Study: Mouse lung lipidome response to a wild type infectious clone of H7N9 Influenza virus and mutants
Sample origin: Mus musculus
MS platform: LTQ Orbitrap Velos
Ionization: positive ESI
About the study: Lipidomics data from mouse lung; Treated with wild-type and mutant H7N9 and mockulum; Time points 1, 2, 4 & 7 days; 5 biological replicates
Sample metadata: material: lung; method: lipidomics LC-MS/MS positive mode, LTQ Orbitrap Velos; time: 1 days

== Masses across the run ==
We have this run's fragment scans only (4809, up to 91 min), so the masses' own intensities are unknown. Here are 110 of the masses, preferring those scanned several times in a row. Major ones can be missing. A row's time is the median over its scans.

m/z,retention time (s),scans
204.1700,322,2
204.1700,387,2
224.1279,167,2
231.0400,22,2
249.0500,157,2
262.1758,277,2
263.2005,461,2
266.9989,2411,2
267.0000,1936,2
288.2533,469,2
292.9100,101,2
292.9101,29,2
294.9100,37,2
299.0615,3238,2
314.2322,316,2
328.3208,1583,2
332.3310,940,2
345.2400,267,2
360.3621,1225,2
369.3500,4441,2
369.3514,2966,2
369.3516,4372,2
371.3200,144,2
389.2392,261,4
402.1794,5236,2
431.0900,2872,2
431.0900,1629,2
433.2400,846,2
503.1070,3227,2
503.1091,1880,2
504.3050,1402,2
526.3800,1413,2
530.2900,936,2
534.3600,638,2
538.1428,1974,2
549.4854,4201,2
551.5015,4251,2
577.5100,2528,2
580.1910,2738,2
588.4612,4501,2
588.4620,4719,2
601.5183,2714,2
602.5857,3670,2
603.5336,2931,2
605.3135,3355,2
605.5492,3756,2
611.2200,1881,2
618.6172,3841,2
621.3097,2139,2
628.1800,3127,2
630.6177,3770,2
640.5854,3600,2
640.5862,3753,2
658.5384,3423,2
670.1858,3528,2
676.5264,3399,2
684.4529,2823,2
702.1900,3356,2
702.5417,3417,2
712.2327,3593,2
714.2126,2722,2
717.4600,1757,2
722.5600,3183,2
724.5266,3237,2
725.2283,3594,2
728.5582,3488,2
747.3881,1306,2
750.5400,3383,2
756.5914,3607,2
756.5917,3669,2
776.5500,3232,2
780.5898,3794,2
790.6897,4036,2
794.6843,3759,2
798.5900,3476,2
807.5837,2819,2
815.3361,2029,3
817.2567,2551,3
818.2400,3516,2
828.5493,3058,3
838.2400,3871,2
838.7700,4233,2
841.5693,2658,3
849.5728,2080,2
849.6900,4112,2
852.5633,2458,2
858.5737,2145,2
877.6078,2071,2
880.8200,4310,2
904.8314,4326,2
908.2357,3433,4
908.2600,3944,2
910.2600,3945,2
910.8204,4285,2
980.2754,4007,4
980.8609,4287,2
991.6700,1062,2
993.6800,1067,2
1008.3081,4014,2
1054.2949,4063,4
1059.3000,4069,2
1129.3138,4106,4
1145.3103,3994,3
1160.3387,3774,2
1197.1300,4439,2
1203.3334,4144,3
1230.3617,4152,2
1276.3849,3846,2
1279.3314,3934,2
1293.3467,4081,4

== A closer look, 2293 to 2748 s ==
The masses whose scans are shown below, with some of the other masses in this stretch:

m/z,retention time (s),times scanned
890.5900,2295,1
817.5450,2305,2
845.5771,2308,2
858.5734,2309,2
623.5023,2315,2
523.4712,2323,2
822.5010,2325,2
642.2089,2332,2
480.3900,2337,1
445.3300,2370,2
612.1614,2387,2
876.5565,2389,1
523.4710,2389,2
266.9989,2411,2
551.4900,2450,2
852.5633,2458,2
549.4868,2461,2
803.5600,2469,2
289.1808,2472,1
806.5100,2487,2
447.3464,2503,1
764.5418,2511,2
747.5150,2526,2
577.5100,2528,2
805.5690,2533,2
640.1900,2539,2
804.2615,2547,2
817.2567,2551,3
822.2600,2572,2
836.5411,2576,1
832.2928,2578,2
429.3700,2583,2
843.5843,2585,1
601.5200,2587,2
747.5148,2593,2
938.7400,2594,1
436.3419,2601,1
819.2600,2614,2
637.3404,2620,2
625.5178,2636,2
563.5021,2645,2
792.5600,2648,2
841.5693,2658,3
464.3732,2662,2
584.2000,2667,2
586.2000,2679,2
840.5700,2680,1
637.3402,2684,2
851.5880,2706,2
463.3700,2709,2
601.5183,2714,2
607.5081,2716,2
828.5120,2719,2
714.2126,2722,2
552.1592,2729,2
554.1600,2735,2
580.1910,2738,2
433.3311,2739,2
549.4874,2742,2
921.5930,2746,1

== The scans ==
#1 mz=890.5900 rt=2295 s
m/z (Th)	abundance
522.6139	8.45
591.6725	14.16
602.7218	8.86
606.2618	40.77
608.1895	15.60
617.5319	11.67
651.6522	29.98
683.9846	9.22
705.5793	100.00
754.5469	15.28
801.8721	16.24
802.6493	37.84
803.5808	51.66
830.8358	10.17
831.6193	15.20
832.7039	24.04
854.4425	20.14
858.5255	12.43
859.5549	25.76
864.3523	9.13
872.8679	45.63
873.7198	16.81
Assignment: PS 44:7, C50H84NO10P, [M+H]+; phosphatidylserine by its class-specific fragments. Only the total of carbons and double bonds is known.
Peaks: m/z 606.2618 C31H43O10P+•; m/z 617.5319 C43H69O2+

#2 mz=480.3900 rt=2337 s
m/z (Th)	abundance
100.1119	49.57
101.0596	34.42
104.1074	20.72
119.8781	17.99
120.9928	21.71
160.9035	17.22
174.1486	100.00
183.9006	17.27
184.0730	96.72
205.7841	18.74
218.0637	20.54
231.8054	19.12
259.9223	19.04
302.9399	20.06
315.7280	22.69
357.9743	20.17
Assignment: By mass alone: 104.1074 C5H14NO+, 100.1119 C6H14N+. Often a marker: 104.1074 (choline); isomers are possible.

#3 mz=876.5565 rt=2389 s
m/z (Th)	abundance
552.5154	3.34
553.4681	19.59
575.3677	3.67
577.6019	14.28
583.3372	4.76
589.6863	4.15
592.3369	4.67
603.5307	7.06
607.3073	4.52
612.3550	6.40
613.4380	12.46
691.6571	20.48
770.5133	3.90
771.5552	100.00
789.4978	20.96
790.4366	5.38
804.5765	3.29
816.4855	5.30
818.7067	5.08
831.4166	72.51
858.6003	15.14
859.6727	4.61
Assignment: Ion formula probably C45H83NO13P+. This ion alone may not settle the call. Confidence 0.78.
Peaks: m/z 583.3372 C31H52O8P+; m/z 771.5552 C43H80O9P+; m/z 789.4978 C44H72NO9P+•

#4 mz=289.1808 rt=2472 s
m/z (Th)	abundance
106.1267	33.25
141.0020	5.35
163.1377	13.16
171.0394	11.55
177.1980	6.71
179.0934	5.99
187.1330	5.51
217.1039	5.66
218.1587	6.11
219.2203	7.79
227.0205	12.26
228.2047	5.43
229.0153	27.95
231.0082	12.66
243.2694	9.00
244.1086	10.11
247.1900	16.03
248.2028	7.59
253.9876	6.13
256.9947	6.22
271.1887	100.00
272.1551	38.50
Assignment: Losses from the precursor: NH3 to 272.1551.

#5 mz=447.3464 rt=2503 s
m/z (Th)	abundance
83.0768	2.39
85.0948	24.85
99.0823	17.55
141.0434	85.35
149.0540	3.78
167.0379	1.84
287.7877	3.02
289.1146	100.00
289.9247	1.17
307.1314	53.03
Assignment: Ion formula probably C28H47O4+. Some main peaks are unassigned, so the spectrum may be mixed.

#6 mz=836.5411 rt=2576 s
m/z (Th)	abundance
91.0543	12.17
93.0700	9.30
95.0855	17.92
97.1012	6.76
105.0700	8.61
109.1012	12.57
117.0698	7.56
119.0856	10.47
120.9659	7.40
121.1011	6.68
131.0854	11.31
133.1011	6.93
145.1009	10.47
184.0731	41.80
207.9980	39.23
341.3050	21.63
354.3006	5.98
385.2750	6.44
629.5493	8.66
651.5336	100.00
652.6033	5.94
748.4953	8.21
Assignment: A weak lead: PS 40:6, C46H78NO10P, [M+H]+. Confidence 0.69.
Peaks: m/z 91.0543 C7H7+; m/z 93.0700 C7H9+; m/z 95.0855 C7H11+; m/z 97.1012 C7H13+; m/z 105.0700 C8H9+; m/z 109.1012 C8H13+; m/z 117.0698 C9H9+; m/z 119.0856 C9H11+; m/z 121.1011 C9H13+; m/z 131.0854 C10H11+; m/z 133.1011 C10H13+; m/z 145.1009 C11H13+; m/z 184.0731 C5H15NO4P+; m/z 341.3050 C21H41O3+; m/z 354.3006 C21H40NO3+; m/z 385.2750 C25H37O3+; m/z 629.5493 C41H73O4+; m/z 652.6033 C44H78NO2+

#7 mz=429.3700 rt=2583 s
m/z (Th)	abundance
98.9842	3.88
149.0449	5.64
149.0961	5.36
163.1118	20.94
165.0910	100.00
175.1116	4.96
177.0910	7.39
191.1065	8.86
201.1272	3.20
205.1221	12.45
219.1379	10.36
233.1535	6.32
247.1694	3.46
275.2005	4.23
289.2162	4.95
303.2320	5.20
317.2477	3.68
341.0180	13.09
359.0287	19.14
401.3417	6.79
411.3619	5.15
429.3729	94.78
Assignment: The ion is C29H49O2+. Confidence 0.98. Class: Prenol lipids.
Possible structures for C29H48O2 [M+H]+ (probability): Cc1c(C)c2c(c(C)c1O)CCC(C)(C=CCC(C)CCCC(C)CCCC(C)C)O2: 0.26; something else: 0.74
Peaks: m/z 149.0961 C10H13O+; m/z 163.1118 C11H15O+; m/z 165.0910 C10H13O2+; m/z 175.1116 C12H15O+; m/z 177.0910 C11H13O2+; m/z 191.1065 C12H15O2+; m/z 205.1221 C13H17O2+; m/z 219.1379 C14H19O2+; m/z 233.1535 C15H21O2+; m/z 275.2005 C18H27O2+; m/z 289.2162 C19H29O2+; m/z 303.2320 C20H31O2+; m/z 401.3417 C27H45O2+; m/z 411.3619 C29H47O+; m/z 429.3729 C29H49O2+ (precursor)

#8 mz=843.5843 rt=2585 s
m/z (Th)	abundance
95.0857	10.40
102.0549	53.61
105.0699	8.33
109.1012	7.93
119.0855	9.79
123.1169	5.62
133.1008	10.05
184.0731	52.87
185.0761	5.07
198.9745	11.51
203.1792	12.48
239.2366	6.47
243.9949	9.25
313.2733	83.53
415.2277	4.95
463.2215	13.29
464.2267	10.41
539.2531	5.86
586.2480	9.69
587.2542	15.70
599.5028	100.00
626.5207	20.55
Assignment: By mass alone: 133.1008 C10H13+, 123.1169 C9H15+, 119.0855 C9H11+, 109.1012 C8H13+, 105.0699 C8H9+, 102.0549 C4H8NO2+, 95.0857 C7H11+.

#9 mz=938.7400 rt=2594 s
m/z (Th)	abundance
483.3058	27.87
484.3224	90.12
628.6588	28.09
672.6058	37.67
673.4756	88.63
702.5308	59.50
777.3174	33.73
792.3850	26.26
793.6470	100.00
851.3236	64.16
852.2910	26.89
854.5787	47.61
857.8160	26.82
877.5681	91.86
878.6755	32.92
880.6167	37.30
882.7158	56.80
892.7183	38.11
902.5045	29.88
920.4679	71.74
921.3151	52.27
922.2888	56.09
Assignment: Ion formula probably C58H100NO8+. This ion alone may not settle the call. Some main peaks are unassigned, so the spectrum may be mixed.

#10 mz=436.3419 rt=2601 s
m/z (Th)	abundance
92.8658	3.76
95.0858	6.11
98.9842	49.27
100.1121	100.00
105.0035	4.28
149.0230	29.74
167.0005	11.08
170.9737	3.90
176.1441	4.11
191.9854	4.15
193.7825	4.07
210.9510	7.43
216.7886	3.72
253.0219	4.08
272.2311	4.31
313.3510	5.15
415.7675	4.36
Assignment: By mass alone: 100.1121 C6H14N+, 95.0858 C7H11+.

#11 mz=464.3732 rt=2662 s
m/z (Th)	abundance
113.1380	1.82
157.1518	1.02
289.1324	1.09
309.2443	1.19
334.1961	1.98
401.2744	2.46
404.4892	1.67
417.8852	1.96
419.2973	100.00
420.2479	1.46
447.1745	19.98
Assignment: Ion formula probably C28H50NO4+. A better scan would help confirm this. Some main peaks are unassigned, so the spectrum may be mixed.

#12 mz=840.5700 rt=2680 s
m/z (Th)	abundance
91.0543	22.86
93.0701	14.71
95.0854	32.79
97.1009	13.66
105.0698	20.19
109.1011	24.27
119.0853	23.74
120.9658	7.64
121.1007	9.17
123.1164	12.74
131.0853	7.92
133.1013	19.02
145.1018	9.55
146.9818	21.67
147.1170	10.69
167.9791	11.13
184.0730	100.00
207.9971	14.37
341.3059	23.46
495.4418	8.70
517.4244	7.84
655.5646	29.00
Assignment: Probably PS 40:4, C46H82NO10P, as [M+H]+. Confidence 0.76.
Peaks: m/z 91.0543 C7H7+; m/z 93.0701 C7H9+; m/z 95.0854 C7H11+; m/z 97.1009 C7H13+; m/z 105.0698 C8H9+; m/z 109.1011 C8H13+; m/z 119.0853 C9H11+; m/z 121.1007 C9H13+; m/z 123.1164 C9H15+; m/z 131.0853 C10H11+; m/z 133.1013 C10H13+; m/z 145.1018 C11H13+; m/z 147.1170 C11H15+; m/z 184.0730 C5H15NO4P+; m/z 341.3059 C21H41O3+; m/z 495.4418 C31H59O4+; m/z 517.4244 C33H57O4+; m/z 655.5646 C43H75O4+

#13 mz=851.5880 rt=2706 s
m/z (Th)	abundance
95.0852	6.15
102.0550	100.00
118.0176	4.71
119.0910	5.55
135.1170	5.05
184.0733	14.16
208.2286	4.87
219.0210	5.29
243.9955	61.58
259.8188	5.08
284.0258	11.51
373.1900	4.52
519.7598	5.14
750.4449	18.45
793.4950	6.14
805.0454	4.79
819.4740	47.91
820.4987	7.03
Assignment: By mass alone: 135.1170 C10H15+, 102.0550 C4H8NO2+, 95.0852 C7H11+.

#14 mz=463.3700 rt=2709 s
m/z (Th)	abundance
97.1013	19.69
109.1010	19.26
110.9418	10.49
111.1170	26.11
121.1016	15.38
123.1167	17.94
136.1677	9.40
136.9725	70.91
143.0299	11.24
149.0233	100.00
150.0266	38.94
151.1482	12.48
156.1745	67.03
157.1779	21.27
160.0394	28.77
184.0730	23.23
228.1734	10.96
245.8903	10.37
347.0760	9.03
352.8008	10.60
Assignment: By mass alone: 156.1745 C10H22N+, 151.1482 C11H19+, 123.1167 C9H15+, 121.1016 C9H13+, 111.1170 C8H15+, 109.1010 C8H13+, 97.1013 C7H13+.

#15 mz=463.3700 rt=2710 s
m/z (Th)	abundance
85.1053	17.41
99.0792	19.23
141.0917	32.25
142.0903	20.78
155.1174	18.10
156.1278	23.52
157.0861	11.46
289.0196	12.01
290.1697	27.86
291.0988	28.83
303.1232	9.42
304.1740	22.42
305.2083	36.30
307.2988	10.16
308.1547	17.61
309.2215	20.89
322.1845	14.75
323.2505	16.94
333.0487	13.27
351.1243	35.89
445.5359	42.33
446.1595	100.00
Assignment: By mass alone: 157.0861 C8H13O3+, 141.0917 C8H13O2+.

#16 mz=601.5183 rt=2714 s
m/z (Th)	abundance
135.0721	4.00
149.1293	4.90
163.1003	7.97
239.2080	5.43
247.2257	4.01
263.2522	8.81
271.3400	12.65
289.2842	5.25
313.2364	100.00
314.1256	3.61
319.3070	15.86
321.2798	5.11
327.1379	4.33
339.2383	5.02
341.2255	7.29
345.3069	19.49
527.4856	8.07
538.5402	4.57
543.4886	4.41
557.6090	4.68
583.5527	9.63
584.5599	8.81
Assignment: Ion C39H69O4+, likely [M+H-H2O]+ of C39H70O5; structure open. Confidence 0.90. Class: Glycerolipids. A better scan would help confirm this.
Peaks: m/z 247.2257 C14H31O3+; m/z 313.2364 C18H33O4+; m/z 321.2798 C21H37O2+

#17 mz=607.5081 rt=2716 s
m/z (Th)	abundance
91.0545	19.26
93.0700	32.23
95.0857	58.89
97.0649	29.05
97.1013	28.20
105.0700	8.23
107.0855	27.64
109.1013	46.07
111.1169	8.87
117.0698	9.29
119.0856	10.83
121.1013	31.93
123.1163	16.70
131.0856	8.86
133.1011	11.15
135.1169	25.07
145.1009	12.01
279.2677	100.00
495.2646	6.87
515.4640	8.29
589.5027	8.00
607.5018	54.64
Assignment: Ranked ion formulas (unconfirmed): C41H67O3+ 0.86. The first would be C41H66O3 as [M+H]+. Assuming C41H67O3+: fragment formulas: 279.2677 C19H35O+, 145.1009 C11H13+, 135.1169 C10H15+, 133.1011 C10H13+, 131.0856 C10H11+, 123.1163 C9H15+, 121.1013 C9H13+, 119.0856 C9H11+, 117.0698 C9H9+, 111.1169 C8H15+, 109.1013 C8H13+, 107.0855 C8H11+, 105.0700 C8H9+, 97.1013 C7H13+, 97.0649 C6H9O+, 95.0857 C7H11+, 93.0700 C7H9+, 91.0545 C7H7+.

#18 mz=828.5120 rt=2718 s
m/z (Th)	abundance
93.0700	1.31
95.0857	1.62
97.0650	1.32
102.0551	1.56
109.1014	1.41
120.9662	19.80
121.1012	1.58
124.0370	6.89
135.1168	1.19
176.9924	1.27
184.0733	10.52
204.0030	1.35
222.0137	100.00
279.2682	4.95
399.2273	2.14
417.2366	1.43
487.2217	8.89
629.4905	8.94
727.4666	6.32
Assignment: Ion formula probably C45H76NNaO9P+. Confidence 0.58.
Peaks: m/z 124.0370 C4H7NNaO2+; m/z 222.0137 C4H10NNaO6P+; m/z 279.2682 C19H35O+; m/z 487.2217 C25H37NaO6P+

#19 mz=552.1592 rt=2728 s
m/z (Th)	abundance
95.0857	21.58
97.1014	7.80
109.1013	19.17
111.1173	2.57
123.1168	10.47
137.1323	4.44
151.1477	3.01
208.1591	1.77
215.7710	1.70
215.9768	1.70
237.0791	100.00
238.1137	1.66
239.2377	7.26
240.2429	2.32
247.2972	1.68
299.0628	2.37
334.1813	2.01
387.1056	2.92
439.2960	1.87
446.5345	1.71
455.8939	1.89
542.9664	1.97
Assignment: Ranked ion formulas (unconfirmed): C20H31N3O13P+ 0.20. By mass alone: 123.1168 C9H15+, 109.1013 C8H13+, 97.1014 C7H13+, 95.0857 C7H11+.

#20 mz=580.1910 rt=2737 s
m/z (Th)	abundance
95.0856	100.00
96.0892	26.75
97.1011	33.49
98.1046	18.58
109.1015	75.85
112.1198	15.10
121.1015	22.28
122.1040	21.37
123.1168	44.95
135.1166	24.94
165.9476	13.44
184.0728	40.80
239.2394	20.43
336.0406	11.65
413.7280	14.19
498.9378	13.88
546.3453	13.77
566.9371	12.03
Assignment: By mass alone: 135.1166 C10H15+, 123.1168 C9H15+, 121.1015 C9H13+, 109.1015 C8H13+, 97.1011 C7H13+, 95.0856 C7H11+.

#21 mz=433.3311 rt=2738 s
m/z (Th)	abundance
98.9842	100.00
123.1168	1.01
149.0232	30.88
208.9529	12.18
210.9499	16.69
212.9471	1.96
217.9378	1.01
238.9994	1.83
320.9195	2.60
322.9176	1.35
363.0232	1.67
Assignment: Ion formula probably C27H45O4+. A better scan would help confirm this. Some main peaks are unassigned, so the spectrum may be mixed.

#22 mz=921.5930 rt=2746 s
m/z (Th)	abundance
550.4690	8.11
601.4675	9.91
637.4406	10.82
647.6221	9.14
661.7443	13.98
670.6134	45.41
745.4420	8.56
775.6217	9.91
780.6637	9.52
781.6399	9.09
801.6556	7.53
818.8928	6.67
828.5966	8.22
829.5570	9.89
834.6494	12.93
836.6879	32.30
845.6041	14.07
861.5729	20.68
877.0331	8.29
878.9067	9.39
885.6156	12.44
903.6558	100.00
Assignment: Losses from the precursor: HCl to 885.6156, C2H4O2 to 861.5729.

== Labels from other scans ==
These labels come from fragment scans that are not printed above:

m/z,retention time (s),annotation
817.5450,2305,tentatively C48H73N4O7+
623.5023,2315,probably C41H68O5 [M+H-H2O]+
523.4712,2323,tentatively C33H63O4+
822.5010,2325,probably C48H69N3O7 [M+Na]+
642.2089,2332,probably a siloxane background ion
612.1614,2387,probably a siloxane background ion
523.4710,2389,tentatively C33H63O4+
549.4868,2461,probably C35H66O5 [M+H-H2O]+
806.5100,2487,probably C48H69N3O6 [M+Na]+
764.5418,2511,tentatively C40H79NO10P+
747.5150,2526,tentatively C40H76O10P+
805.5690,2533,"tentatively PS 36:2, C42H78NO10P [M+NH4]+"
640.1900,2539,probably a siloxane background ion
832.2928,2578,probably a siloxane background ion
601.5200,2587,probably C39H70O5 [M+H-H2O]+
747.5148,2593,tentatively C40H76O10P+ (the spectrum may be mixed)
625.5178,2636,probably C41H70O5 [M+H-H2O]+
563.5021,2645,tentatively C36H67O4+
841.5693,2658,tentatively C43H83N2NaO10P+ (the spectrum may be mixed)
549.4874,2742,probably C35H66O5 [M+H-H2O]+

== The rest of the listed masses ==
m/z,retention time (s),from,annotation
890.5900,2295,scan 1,"PS 44:7, C50H84NO10P [M+H]+"
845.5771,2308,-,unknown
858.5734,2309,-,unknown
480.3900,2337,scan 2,unknown
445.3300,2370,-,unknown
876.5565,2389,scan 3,tentatively C45H83NO13P+
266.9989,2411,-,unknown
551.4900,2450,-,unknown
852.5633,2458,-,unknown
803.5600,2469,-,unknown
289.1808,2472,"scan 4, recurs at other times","unknown (perhaps background, or a peak's tail)"
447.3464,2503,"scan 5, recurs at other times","tentatively C28H47O4+ (the spectrum may be mixed) (perhaps background, or a peak's tail)"
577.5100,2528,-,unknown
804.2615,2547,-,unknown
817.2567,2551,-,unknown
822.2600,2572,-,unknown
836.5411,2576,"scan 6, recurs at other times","tentatively PS 40:6, C46H78NO10P [M+H]+ (perhaps background, or a peak's tail)"
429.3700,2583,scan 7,C29H49O2+
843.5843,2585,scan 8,unknown
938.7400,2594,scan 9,tentatively C58H100NO8+ (the spectrum may be mixed)
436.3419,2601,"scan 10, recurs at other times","unknown (perhaps background, or a peak's tail)"
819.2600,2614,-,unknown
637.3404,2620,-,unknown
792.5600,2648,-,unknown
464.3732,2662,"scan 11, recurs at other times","tentatively C28H50NO4+ (the spectrum may be mixed) (perhaps background, or a peak's tail)"
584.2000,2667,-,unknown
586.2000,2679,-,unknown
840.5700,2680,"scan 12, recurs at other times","likely PS 40:4, C46H82NO10P [M+H]+ (perhaps background, or a peak's tail)"
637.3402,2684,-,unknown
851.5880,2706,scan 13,unknown
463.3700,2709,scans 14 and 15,unknown
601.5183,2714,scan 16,probably C39H70O5 [M+H-H2O]+
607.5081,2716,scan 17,unknown
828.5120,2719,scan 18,tentatively C45H76NNaO9P+
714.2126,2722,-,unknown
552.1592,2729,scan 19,unknown
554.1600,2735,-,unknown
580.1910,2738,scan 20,unknown
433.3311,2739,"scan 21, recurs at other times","tentatively C27H45O4+ (the spectrum may be mixed) (perhaps background, or a peak's tail)"
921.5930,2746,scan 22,unknown